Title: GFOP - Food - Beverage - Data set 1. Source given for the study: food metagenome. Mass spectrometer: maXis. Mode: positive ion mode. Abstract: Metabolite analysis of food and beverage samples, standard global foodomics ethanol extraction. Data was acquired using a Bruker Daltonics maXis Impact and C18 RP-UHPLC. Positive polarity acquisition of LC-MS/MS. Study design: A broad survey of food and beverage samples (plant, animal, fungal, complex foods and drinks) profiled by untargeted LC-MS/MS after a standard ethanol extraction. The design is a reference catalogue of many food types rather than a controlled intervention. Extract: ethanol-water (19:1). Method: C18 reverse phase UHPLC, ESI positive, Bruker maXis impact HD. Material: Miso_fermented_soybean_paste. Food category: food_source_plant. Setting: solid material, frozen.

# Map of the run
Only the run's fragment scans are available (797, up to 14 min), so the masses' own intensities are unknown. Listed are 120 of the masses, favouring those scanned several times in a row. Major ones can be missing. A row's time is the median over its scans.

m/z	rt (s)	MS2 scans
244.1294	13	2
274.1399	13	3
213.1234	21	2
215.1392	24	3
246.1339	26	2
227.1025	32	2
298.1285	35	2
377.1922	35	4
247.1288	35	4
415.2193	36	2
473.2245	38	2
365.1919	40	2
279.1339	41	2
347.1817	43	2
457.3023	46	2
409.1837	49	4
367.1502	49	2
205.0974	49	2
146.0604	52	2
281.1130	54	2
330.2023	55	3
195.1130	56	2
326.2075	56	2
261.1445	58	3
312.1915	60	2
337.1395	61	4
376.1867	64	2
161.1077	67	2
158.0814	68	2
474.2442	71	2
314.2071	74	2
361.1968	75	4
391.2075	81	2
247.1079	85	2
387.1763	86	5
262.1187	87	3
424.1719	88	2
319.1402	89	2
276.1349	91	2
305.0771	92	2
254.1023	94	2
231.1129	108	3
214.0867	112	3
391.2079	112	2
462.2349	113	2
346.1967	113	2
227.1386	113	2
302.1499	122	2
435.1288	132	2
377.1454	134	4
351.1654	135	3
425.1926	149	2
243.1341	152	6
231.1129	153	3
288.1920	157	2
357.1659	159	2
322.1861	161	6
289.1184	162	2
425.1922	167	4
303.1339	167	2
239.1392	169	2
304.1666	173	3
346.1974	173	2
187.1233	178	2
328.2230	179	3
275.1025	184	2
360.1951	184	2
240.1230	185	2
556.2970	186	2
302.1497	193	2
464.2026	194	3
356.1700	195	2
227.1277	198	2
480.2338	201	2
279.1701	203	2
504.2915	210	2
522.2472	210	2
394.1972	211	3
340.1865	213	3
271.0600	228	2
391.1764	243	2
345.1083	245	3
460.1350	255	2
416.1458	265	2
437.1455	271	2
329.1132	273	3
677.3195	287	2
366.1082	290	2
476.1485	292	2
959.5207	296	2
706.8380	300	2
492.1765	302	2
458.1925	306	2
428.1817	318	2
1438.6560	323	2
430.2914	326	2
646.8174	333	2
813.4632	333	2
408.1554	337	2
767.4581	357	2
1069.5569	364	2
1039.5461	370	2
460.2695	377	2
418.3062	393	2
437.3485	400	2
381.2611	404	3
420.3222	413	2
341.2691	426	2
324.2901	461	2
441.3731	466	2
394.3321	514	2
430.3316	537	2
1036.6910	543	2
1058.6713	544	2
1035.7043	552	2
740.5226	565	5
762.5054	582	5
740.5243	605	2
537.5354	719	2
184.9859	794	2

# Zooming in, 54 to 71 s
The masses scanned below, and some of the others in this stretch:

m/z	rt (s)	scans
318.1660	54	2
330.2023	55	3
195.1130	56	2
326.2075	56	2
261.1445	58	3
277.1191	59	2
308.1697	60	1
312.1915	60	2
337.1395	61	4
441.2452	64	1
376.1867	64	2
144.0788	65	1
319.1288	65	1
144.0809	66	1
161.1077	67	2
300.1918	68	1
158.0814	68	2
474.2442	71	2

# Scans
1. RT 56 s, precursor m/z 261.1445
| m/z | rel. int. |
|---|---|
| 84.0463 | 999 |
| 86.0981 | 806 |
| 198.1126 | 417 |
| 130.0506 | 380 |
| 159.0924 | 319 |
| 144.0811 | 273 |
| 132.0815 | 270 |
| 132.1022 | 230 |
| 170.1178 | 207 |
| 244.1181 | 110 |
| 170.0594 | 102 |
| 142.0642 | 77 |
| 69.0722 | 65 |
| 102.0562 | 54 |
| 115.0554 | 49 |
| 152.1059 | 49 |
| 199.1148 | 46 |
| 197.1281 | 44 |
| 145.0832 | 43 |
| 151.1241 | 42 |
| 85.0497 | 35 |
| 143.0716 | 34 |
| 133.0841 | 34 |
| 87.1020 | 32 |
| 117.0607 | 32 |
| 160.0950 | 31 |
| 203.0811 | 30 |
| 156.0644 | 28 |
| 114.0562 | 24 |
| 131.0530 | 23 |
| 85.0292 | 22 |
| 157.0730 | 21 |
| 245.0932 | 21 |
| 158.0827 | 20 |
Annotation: The ion is C11H21N2O5+. Likely class: Carboxylic acids and derivatives.
Peaks:
  m/z 244.1181 C11H18NO5+ loss of NH3
  m/z 198.1126 C10H16NO3+ loss of CH5NO2
  m/z 197.1281 C10H17N2O2+ loss of CH2O2 + H2O
  m/z 170.1178 C9H16NO2+ loss of C2H5NO3
  m/z 159.0924 C10H11N2+
  m/z 151.1241 C9H15N2+ loss of C2H6O5
  m/z 144.0811 C10H10N+
  m/z 132.1022 C6H14NO2+ loss of C5H7NO3
  m/z 132.0815 C9H10N+
  m/z 130.0506 C5H8NO3+ loss of C6H13NO2
  m/z 115.0554 C9H7+
  m/z 102.0562 C4H8NO2+ loss of C7H13NO3

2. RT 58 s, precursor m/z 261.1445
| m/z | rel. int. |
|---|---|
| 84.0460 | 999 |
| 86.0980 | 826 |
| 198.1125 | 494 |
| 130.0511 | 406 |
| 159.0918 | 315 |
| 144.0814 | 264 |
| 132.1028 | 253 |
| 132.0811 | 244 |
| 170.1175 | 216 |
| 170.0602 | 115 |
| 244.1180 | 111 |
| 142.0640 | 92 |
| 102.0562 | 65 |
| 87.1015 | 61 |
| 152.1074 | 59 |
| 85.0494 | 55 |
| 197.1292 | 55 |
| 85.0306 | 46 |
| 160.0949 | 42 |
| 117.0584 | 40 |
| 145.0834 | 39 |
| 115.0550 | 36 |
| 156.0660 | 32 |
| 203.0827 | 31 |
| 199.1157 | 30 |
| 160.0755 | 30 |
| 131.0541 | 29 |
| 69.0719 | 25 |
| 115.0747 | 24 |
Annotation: The ion is C11H21N2O5+. Likely class: Carboxylic acids and derivatives. A better scan would help confirm this.
Peaks:
  m/z 244.1180 C11H18NO5+ loss of NH3
  m/z 198.1125 C10H16NO3+ loss of CH5NO2
  m/z 197.1292 C10H17N2O2+ loss of CH2O2 + H2O
  m/z 170.1175 C9H16NO2+ loss of C2H5NO3
  m/z 159.0918 C10H11N2+
  m/z 152.1074 C9H14NO+ loss of C2H7NO4
  m/z 144.0814 C10H10N+
  m/z 132.1028 C6H14NO2+ loss of C5H7NO3
  m/z 132.0811 C9H10N+
  m/z 130.0511 C5H8NO3+ loss of C6H13NO2
  m/z 102.0562 C4H8NO2+ loss of C7H13NO3

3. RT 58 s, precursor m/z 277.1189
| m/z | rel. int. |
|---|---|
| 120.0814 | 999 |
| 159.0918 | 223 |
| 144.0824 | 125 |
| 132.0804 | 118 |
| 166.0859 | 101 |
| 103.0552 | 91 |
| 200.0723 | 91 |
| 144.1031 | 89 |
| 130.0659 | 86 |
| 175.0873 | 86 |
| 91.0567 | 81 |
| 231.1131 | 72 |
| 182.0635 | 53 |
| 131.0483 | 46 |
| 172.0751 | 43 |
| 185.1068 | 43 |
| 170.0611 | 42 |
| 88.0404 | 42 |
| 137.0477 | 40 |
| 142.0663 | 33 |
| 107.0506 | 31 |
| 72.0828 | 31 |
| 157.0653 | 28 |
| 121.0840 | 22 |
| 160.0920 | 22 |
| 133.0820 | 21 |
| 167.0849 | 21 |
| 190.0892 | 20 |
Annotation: Ion formula probably C14H17N2O4+. Likely class: Carboxylic acids and derivatives.
Peaks:
  m/z 231.1131 C13H15N2O2+ loss of CH2O2
  m/z 175.0873 C10H11N2O+ loss of C4H6O3
  m/z 170.0611 C11H8NO+ loss of C3H9NO3
  m/z 166.0859 C9H12NO2+ loss of C5H5NO2
  m/z 159.0918 C10H11N2+ loss of C4H6O4
  m/z 132.0804 C9H10N+ loss of C5H7NO4
  m/z 130.0659 C9H8N+ loss of C5H9NO4
  m/z 120.0814 C8H10N+ loss of C6H7NO4
  m/z 103.0552 C8H7+ loss of C6H10N2O4
  m/z 88.0404 C3H6NO2+ loss of C11H11NO2

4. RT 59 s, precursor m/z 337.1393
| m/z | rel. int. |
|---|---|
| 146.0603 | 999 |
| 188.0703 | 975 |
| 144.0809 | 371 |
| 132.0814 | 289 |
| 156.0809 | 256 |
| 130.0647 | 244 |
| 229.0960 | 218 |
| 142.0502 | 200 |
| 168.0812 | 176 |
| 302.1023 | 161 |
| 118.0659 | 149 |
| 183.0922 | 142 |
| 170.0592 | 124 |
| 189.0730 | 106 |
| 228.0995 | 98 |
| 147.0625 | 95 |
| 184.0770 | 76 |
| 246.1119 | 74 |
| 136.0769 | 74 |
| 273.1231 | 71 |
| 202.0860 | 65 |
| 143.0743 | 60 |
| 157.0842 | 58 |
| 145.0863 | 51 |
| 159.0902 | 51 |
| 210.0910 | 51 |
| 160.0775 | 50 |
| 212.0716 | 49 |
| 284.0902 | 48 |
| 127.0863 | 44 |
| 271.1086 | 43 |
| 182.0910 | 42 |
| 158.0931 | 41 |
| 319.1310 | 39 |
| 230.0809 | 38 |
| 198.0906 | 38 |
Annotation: C16H21N2O6+; most likely C16H20N2O6 as [M+H]+. No structure assigned.
Peaks:
  m/z 302.1023 C16H16NO5+ loss of H2O + NH3
  m/z 271.1086 C15H15N2O3+
  m/z 229.0960 C10H15NO5+•
  m/z 212.0716 C13H10NO2+
  m/z 210.0910 C14H12NO+
  m/z 202.0860 C12H12NO2+ loss of C4H9NO4
  m/z 188.0703 C11H10NO2+ loss of C5H11NO4
  m/z 184.0770 C12H10NO+ loss of C4H11NO5
  m/z 183.0922 C12H11N2+ loss of C4H10O6
  m/z 168.0812 C12H10N+ loss of C4H11NO6
  m/z 156.0809 C11H10N+ loss of C5H11NO6
  m/z 146.0603 C9H8NO+ loss of C7H13NO5
  m/z 144.0809 C10H10N+ loss of C6H11NO6
  m/z 142.0502 C6H8NO3+ loss of C10H13NO3
  m/z 136.0769 C8H10NO+
  m/z 132.0814 C9H10N+
  m/z 130.0647 C9H8N+
  m/z 127.0863 C6H11N2O+
  m/z 118.0659 C8H8N+
Structure candidates for C16H20N2O6 [M+H]+, most likely first:
  0.11 NC(Cc1cn(C2OCC(O)C(O)C2O)c2ccccc12)C(=O)O
  0.09 NC(Cc1cn(C2OC(CO)C(O)C2O)c2ccccc12)C(=O)O (in silico)
  0.08 O=C(O)C1Cc2c([nH]c3ccccc23)C(C(O)C(O)C(O)CO)N1
  0.07 NC(Cc1c(C2OCC(O)C(O)C2O)[nH]c2ccccc12)C(=O)O
  0.65 other

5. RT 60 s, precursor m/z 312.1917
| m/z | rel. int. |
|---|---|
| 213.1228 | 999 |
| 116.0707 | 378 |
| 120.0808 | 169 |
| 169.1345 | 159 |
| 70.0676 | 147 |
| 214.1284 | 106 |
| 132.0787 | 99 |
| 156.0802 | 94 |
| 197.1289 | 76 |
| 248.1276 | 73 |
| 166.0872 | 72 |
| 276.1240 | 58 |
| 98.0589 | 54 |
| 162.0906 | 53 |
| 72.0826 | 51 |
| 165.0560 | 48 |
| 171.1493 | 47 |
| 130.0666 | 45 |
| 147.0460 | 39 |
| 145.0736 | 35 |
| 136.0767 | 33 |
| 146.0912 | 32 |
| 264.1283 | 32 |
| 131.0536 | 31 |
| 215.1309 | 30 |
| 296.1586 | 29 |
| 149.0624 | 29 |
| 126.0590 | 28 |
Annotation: Ion formula probably C15H26N3O4+. A better scan would help confirm this.

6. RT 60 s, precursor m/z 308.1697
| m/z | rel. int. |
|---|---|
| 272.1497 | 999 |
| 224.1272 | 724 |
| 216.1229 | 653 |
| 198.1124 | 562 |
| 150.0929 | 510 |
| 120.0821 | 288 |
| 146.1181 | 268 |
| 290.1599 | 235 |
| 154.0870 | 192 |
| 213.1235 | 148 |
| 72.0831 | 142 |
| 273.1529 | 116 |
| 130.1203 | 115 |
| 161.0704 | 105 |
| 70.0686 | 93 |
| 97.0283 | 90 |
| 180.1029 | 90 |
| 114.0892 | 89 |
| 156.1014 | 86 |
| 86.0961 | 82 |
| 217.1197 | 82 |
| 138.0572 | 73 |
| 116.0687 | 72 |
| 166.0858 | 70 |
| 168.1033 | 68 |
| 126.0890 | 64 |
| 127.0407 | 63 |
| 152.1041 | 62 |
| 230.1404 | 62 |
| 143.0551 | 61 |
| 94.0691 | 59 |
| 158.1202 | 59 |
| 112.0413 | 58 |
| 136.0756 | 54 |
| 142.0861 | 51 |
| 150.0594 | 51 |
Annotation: C13H26NO7+; most likely C13H25NO7 as [M+H]+. No structure assigned. Likely class: Carboxylic acids and derivatives.
Peaks:
  m/z 290.1599 C13H24NO6+ loss of H2O
  m/z 272.1497 C13H22NO5+ loss of 2 H2O
  m/z 230.1404 C11H20NO4+ loss of C2H6O3
  m/z 216.1229 C10H18NO4+ loss of C3H8O3
  m/z 198.1124 C10H16NO3+
  m/z 180.1029 C10H14NO2+
  m/z 168.1033 C9H14NO2+
  m/z 166.0858 C9H12NO2+
  m/z 154.0870 C8H12NO2+
  m/z 146.1181 C7H16NO2+ loss of C6H10O5
  m/z 142.0861 C7H12NO2+ loss of C6H14O5
  m/z 136.0756 C8H10NO+
  m/z 120.0821 C8H10N+
  m/z 97.0283 C5H5O2+
  m/z 86.0961 C5H12N+

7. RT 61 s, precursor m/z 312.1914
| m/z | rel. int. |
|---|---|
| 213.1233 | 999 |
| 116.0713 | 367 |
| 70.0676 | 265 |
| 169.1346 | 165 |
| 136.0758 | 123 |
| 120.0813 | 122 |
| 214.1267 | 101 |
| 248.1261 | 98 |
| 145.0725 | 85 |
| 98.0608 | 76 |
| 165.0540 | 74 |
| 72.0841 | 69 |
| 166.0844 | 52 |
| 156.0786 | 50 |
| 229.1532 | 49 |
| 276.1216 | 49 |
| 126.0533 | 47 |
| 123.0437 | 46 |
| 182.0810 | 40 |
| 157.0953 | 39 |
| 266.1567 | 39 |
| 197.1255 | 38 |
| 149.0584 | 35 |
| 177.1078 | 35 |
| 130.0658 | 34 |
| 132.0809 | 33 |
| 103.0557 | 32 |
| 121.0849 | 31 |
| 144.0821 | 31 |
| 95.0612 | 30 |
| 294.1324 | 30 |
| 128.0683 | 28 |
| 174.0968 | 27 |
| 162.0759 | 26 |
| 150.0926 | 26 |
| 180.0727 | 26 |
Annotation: [M+H]+ of C15H25N3O4: Val-pro-pro, CC(C)C(N)C(=O)N1CCCC1C(=O)N1CCCC1C(=O)O, or an isomer much like it. Likely class: Polypeptides.
Peaks:
  m/z 213.1233 C10H17N2O3+ loss of C5H9NO
  m/z 182.0810 C9H12NO3+ loss of C6H14N2O
  m/z 169.1346 C9H17N2O+ loss of C6H9NO3
  m/z 136.0758 C8H10NO+ loss of C7H16N2O3
  m/z 123.0437 C7H7O2+ loss of C8H19N3O2
  m/z 120.0813 C8H10N+ loss of C7H16N2O4
  m/z 116.0713 C5H10NO2+ loss of C10H16N2O2
  m/z 98.0608 C5H8NO+

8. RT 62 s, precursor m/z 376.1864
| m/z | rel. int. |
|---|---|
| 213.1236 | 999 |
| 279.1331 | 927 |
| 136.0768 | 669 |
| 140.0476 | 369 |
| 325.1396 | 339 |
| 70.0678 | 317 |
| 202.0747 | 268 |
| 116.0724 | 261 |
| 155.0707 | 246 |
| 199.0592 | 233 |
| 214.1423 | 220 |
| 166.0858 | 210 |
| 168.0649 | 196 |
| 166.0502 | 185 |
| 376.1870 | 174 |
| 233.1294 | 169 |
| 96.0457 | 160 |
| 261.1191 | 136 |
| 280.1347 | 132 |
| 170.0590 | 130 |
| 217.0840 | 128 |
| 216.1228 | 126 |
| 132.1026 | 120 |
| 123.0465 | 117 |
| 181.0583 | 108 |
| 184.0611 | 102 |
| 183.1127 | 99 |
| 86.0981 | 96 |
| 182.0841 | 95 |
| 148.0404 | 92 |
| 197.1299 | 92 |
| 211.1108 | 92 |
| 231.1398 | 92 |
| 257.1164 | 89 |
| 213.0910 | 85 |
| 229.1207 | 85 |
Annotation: Ion formula probably C19H26N3O5+.
Peaks:
  m/z 376.1870 C19H26N3O5+ precursor
  m/z 233.1294 C13H17N2O2+ loss of C6H9NO3
  m/z 216.1228 C10H18NO4+ loss of C9H8N2O
  m/z 213.1236 C10H17N2O3+ loss of C9H9NO2
  m/z 213.0910 C14H13O2+ loss of C5H13N3O3
  m/z 202.0747 C11H10N2O2+•
  m/z 199.0592 C7H9N3O4+•
  m/z 197.1299 C10H17N2O2+ loss of C9H9NO3
  m/z 184.0611 C8H10NO4+ loss of C11H16N2O
  m/z 183.1127 C9H15N2O2+ loss of C10H11NO3
  m/z 166.0858 C9H12NO2+
  m/z 166.0502 C8H8NO3+
  m/z 155.0707 C8H11O3+
  m/z 148.0404 C8H6NO2+
  m/z 140.0476 C7H8O3+•
  m/z 136.0768 C8H10NO+
  m/z 132.1026 C6H14NO2+
  m/z 96.0457 C5H6NO+
Structure candidates for C19H25N3O5 [M+H]+, most likely first:
  0.39 Tyr-Pro-Pro, NC(Cc1ccc(O)cc1)C(=O)N1CCCC1C(=O)N1CCCC1C(=O)O
  0.05 Pro-Tyr-Pro, O=C(NC(Cc1ccc(O)cc1)C(=O)N1CCCC1C(=O)O)C1CCCN1
  0.56 other

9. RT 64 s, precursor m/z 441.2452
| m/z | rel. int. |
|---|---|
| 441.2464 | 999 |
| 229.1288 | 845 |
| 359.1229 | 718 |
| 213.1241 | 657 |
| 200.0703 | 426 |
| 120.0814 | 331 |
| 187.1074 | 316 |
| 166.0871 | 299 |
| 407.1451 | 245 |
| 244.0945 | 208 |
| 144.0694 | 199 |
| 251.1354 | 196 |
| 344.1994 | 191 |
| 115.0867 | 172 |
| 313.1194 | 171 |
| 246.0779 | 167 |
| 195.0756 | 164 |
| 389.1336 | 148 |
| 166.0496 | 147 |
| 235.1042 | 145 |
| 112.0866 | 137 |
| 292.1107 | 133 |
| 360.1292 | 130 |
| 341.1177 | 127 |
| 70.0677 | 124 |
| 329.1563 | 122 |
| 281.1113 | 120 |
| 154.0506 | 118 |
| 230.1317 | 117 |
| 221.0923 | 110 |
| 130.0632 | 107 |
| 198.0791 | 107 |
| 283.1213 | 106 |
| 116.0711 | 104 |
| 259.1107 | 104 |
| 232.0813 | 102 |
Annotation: Small ions: 166.0871 C9H12NO2+, 154.0506 C7H8NO3+, 120.0814 C8H10N+, 116.0711 C5H10NO2+, 115.0867 C5H11N2O+. Formula: undetermined. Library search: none.

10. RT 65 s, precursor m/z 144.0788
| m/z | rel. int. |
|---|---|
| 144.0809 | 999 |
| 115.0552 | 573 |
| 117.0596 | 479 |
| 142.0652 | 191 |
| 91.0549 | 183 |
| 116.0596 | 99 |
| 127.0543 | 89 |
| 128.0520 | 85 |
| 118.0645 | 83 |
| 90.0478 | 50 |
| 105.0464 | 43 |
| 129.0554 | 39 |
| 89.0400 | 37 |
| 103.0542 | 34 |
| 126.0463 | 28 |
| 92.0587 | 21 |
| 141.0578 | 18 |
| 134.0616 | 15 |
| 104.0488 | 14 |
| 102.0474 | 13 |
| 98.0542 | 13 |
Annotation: Small ions: 142.0652 C10H8N+, 103.0542 C8H7+, 91.0549 C7H7+. Formula: undetermined. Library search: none.

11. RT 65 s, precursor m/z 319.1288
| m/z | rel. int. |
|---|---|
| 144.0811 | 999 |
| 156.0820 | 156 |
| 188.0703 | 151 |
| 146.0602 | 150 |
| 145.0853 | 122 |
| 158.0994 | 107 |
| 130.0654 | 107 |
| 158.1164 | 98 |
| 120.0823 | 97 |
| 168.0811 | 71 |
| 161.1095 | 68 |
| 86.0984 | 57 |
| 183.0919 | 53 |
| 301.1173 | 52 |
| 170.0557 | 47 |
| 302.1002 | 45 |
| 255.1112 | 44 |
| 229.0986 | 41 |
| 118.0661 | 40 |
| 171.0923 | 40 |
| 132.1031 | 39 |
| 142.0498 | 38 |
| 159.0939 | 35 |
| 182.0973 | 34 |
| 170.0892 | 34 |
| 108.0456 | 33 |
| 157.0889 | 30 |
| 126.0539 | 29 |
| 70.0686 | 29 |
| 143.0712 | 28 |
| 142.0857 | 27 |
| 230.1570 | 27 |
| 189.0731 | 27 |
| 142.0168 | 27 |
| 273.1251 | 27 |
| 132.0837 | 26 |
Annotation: Elutes with scan 4, and together they fit one molecule, C16H20N2O6, as [M+H]+ there and [M+H-H2O]+ here. The ion is then C16H19N2O5+.
Peaks:
  m/z 229.0986 C13H13N2O2+ loss of C3H6O3
  m/z 188.0703 C11H10NO2+ loss of C5H9NO3
  m/z 183.0919 C12H11N2+ loss of C4H8O5
  m/z 171.0923 C11H11N2+ loss of C5H8O5
  m/z 168.0811 C12H10N+ loss of C4H9NO5
  m/z 156.0820 C11H10N+ loss of C5H9NO5
  m/z 146.0602 C9H8NO+ loss of C7H11NO4
  m/z 144.0811 C10H10N+ loss of C6H9NO5
  m/z 130.0654 C9H8N+ loss of C7H11NO5
  m/z 118.0661 C8H8N+
Structure candidates for C16H18N2O5 [M+H]+, most likely first:
  0.07 Indolebutyroyl aspartic acid, O=C(O)CC(NC(=O)CCCc1c[nH]c2ccccc12)C(=O)O
  0.04 COC(=O)CCC(=O)NC(Cc1c[nH]c2ccccc12)C(=O)O
  0.89 other

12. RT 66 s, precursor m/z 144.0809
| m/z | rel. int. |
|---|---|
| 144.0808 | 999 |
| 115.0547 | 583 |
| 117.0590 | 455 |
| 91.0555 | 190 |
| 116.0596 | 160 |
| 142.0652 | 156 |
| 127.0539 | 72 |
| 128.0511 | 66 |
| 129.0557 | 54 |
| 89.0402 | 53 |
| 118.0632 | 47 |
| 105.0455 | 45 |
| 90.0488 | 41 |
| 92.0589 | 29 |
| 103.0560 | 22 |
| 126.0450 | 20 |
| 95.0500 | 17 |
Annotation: The ion is C10H10N+. This ion alone may not settle the call.
Peaks:
  m/z 144.0808 C10H10N+ precursor
  m/z 127.0539 C10H7+ loss of NH3
  m/z 115.0547 C9H7+ loss of CH3N
  m/z 91.0555 C7H7+ loss of C3H3N

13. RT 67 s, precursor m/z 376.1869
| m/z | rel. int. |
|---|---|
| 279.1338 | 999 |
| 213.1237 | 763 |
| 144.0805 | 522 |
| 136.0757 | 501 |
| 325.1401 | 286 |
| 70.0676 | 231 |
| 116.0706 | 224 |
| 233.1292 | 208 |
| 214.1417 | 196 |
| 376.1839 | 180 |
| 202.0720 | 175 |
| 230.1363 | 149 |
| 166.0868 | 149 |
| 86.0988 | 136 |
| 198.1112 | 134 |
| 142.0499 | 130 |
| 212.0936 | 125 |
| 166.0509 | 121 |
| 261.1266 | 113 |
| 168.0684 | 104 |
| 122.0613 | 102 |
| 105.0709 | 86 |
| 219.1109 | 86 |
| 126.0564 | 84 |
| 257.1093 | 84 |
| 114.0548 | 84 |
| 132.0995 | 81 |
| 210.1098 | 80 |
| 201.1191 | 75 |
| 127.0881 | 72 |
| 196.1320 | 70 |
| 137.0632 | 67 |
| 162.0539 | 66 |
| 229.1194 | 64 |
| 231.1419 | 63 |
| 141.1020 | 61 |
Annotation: Ion formula probably C19H26N3O5+.
Peaks:
  m/z 376.1839 C19H26N3O5+ precursor
  m/z 279.1338 C14H19N2O4+ loss of C5H7NO
  m/z 261.1266 C17H15N3+•
  m/z 233.1292 C13H17N2O2+ loss of C6H9NO3
  m/z 229.1194 C10H17N2O4+ loss of C9H9NO
  m/z 213.1237 C10H17N2O3+ loss of C9H9NO2
  m/z 210.1098 C6H16N3O5+ loss of C13H10
  m/z 202.0720 C8H12NO5+ loss of C11H14N2
  m/z 168.0684 C11H8N2+•
  m/z 166.0868 C9H12NO2+
  m/z 166.0509 C8H8NO3+
  m/z 144.0805 C10H10N+
  m/z 142.0499 C6H8NO3+
  m/z 141.1020 C7H13N2O+
  m/z 136.0757 C8H10NO+
  m/z 122.0613 C7H8NO+
  m/z 116.0706 C5H10NO2+
  m/z 114.0548 C5H8NO2+
  m/z 105.0709 C8H9+
Structure candidates for C19H25N3O5 [M+H]+, most likely first:
  0.16 Tyr-Pro-Pro, NC(Cc1ccc(O)cc1)C(=O)N1CCCC1C(=O)N1CCCC1C(=O)O
  0.09 Pro-Tyr-Pro, O=C(NC(Cc1ccc(O)cc1)C(=O)N1CCCC1C(=O)O)C1CCCN1
  0.03 NC(Cc1cccc(O)c1)C(=O)N1CCCC1C(=O)N1CCCC1C(=O)O (in silico)
  0.72 other

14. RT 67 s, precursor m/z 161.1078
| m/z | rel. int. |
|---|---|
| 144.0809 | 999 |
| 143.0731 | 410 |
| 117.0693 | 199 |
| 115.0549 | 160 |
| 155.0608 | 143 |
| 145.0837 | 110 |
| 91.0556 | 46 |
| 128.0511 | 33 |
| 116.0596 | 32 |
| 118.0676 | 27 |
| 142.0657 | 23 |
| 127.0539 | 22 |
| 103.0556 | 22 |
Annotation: Likely Tryptamine, NCCc1c[nH]c2ccccc12 (C10H12N2, [M+H]+). Likely class: Indoles and derivatives.
Peaks:
  m/z 144.0809 C10H10N+ loss of NH3
  m/z 143.0731 C10H9N+•
  m/z 117.0693 C9H9+ loss of CH4N2
  m/z 115.0549 C9H7+ loss of CH6N2
Structure candidates for C10H12N2 [M+H]+, most likely first:
  0.83 Tryptamine, NCCc1c[nH]c2ccccc12
  0.17 other

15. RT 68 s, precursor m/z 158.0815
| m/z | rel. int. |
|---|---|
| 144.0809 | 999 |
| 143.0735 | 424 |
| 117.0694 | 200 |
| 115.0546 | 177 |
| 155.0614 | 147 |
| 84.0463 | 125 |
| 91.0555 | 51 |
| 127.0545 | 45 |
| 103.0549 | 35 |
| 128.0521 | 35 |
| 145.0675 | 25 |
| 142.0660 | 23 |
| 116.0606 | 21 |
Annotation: Ion formula probably C7H12NO3+. A better scan would help confirm this. Much of the strong signal is not assigned to this ion.

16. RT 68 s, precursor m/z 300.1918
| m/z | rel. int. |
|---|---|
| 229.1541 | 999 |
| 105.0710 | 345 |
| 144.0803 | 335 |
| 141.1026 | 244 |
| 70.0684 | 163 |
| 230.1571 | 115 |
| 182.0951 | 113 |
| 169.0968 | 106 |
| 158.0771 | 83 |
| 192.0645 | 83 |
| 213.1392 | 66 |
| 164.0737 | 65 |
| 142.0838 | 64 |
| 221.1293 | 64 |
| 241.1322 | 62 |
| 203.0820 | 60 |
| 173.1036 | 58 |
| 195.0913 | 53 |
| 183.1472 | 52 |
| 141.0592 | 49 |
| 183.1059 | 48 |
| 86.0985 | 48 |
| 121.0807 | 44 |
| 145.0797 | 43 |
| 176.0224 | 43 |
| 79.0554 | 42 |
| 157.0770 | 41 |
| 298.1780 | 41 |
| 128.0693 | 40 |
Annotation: The ion is C14H26N3O4+. A better scan would help confirm this.

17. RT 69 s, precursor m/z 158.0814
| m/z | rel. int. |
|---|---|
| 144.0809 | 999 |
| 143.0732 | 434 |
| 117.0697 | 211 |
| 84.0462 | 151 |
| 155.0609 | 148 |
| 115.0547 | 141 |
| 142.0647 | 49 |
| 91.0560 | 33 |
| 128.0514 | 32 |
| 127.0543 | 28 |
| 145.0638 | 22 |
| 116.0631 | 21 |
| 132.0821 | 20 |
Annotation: Ion formula probably C7H12NO3+. A better scan would help confirm this. Much of the strong signal is not assigned to this ion.

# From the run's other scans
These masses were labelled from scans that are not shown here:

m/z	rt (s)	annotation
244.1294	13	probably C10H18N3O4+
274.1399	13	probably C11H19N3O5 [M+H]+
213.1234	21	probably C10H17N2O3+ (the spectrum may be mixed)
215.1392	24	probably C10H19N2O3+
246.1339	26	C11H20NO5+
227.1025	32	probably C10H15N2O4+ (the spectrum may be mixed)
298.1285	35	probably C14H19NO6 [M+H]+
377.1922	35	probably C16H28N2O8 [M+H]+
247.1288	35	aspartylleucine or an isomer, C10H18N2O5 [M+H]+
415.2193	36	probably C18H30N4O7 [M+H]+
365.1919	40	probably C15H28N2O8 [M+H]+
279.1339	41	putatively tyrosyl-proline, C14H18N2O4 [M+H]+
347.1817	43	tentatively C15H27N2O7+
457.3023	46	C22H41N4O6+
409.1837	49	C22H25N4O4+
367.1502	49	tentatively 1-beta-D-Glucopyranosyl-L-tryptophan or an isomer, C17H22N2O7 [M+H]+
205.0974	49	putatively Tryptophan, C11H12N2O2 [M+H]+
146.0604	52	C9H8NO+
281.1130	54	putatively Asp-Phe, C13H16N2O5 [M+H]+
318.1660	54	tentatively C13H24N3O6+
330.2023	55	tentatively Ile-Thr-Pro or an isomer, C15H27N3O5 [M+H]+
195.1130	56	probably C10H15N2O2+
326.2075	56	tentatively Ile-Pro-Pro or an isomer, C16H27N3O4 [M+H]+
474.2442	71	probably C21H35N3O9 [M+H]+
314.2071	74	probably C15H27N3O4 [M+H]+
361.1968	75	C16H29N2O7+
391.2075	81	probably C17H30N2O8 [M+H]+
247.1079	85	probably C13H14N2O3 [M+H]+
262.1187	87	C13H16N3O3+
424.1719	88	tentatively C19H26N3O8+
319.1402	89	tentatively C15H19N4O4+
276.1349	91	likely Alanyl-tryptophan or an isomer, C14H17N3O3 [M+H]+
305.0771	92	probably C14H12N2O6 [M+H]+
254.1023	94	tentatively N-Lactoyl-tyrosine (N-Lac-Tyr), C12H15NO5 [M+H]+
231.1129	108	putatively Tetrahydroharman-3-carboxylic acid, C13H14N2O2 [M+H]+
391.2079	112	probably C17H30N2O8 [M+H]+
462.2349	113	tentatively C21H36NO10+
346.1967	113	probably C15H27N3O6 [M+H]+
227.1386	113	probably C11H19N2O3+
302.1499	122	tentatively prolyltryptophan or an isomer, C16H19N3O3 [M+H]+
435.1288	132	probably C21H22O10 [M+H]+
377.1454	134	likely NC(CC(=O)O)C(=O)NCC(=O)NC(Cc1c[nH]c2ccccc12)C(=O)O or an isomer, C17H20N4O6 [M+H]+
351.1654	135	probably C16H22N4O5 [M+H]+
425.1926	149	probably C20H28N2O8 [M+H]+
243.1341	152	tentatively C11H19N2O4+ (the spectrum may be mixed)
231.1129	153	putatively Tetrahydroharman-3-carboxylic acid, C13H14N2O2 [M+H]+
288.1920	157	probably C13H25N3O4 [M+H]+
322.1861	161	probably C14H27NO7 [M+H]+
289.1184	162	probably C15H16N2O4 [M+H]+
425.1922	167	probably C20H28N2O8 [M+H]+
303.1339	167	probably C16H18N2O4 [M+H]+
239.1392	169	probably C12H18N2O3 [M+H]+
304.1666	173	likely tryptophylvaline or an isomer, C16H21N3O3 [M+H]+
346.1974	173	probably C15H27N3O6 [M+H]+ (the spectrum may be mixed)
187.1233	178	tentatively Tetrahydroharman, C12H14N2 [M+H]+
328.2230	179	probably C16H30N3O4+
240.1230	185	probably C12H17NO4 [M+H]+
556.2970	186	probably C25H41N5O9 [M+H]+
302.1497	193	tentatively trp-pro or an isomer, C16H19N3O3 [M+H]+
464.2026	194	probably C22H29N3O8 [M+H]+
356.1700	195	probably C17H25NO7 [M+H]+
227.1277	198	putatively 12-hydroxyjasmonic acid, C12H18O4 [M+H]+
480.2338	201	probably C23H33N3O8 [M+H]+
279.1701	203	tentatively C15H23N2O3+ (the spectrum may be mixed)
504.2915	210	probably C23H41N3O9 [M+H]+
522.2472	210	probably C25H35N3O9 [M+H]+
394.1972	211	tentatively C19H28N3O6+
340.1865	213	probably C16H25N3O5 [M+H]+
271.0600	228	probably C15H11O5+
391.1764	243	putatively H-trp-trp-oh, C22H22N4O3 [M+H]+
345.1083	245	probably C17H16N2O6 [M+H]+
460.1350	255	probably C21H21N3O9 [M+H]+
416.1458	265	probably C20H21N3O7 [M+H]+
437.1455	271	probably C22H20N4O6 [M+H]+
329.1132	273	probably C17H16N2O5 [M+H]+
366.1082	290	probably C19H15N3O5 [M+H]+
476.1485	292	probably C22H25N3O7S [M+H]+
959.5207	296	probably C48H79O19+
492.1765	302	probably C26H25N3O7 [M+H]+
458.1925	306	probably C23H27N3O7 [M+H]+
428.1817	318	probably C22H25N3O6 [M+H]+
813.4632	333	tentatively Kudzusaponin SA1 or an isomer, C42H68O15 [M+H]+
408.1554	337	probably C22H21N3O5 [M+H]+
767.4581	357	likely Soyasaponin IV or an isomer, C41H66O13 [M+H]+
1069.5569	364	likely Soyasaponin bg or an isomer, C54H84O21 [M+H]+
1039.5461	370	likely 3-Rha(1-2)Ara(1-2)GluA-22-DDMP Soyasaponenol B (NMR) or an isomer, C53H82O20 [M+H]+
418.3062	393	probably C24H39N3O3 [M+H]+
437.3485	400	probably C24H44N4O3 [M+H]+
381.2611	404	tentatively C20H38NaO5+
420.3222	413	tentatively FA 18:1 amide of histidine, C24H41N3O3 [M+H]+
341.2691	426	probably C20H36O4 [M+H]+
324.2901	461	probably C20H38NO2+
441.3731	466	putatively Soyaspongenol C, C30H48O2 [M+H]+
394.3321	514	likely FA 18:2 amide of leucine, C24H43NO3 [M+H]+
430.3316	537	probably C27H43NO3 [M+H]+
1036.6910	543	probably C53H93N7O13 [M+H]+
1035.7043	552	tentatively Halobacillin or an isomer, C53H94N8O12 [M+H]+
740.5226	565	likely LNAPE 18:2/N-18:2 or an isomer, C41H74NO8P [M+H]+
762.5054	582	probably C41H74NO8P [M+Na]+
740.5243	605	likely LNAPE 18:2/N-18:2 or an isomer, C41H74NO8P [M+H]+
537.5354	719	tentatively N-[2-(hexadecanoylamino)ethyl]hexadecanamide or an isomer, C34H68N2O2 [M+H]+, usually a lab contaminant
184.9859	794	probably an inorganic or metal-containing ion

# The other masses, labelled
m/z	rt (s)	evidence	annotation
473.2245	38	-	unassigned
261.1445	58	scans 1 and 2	C11H21N2O5+
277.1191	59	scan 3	tentatively C14H17N2O4+
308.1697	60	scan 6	probably C13H25NO7 [M+H]+
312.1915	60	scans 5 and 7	Val-pro-pro or an isomer, C15H25N3O4 [M+H]+
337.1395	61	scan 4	probably C16H20N2O6 [M+H]+
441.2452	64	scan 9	unassigned
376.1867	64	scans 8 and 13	tentatively C19H26N3O5+
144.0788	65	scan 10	unassigned
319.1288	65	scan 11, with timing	probably [M+H-H2O]+ of the molecule that gives 337.1395 (C16H20N2O6)
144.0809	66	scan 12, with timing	probably [M+H-NH3]+ of the molecule that gives 161.1077 (likely Tryptamine)
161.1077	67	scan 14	likely Tryptamine, C10H12N2 [M+H]+
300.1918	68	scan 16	probably C14H26N3O4+
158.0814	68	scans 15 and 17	tentatively C7H12NO3+ (the spectrum may be mixed)
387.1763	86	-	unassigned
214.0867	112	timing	probably [M+H-NH3]+ of the molecule that gives 231.1129 (putatively Tetrahydroharman-3-carboxylic acid)
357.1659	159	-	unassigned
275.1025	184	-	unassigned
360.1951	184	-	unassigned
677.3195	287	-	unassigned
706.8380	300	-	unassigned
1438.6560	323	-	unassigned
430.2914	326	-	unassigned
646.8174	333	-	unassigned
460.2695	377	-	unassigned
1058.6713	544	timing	probably [M+Na]+ of the molecule that gives 1036.6910 (C53H93N7O13)

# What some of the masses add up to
- At 61 s, 2 masses probably come from one molecule, C16H20N2O6: 337.1395 [M+H]+ and 319.1288 [M+H-H2O]+.
- At 67 s, 2 masses probably come from one molecule, likely Tryptamine (C10H12N2): 161.1077 [M+H]+ and 144.0809 [M+H-NH3]+.
- At 108 s, 2 masses probably come from one molecule, putatively Tetrahydroharman-3-carboxylic acid (C13H14N2O2): 231.1129 [M+H]+ and 214.0867 [M+H-NH3]+.
- At 543 s, 2 masses probably come from one molecule, C53H93N7O13: 1036.6910 [M+H]+ and 1058.6713 [M+Na]+.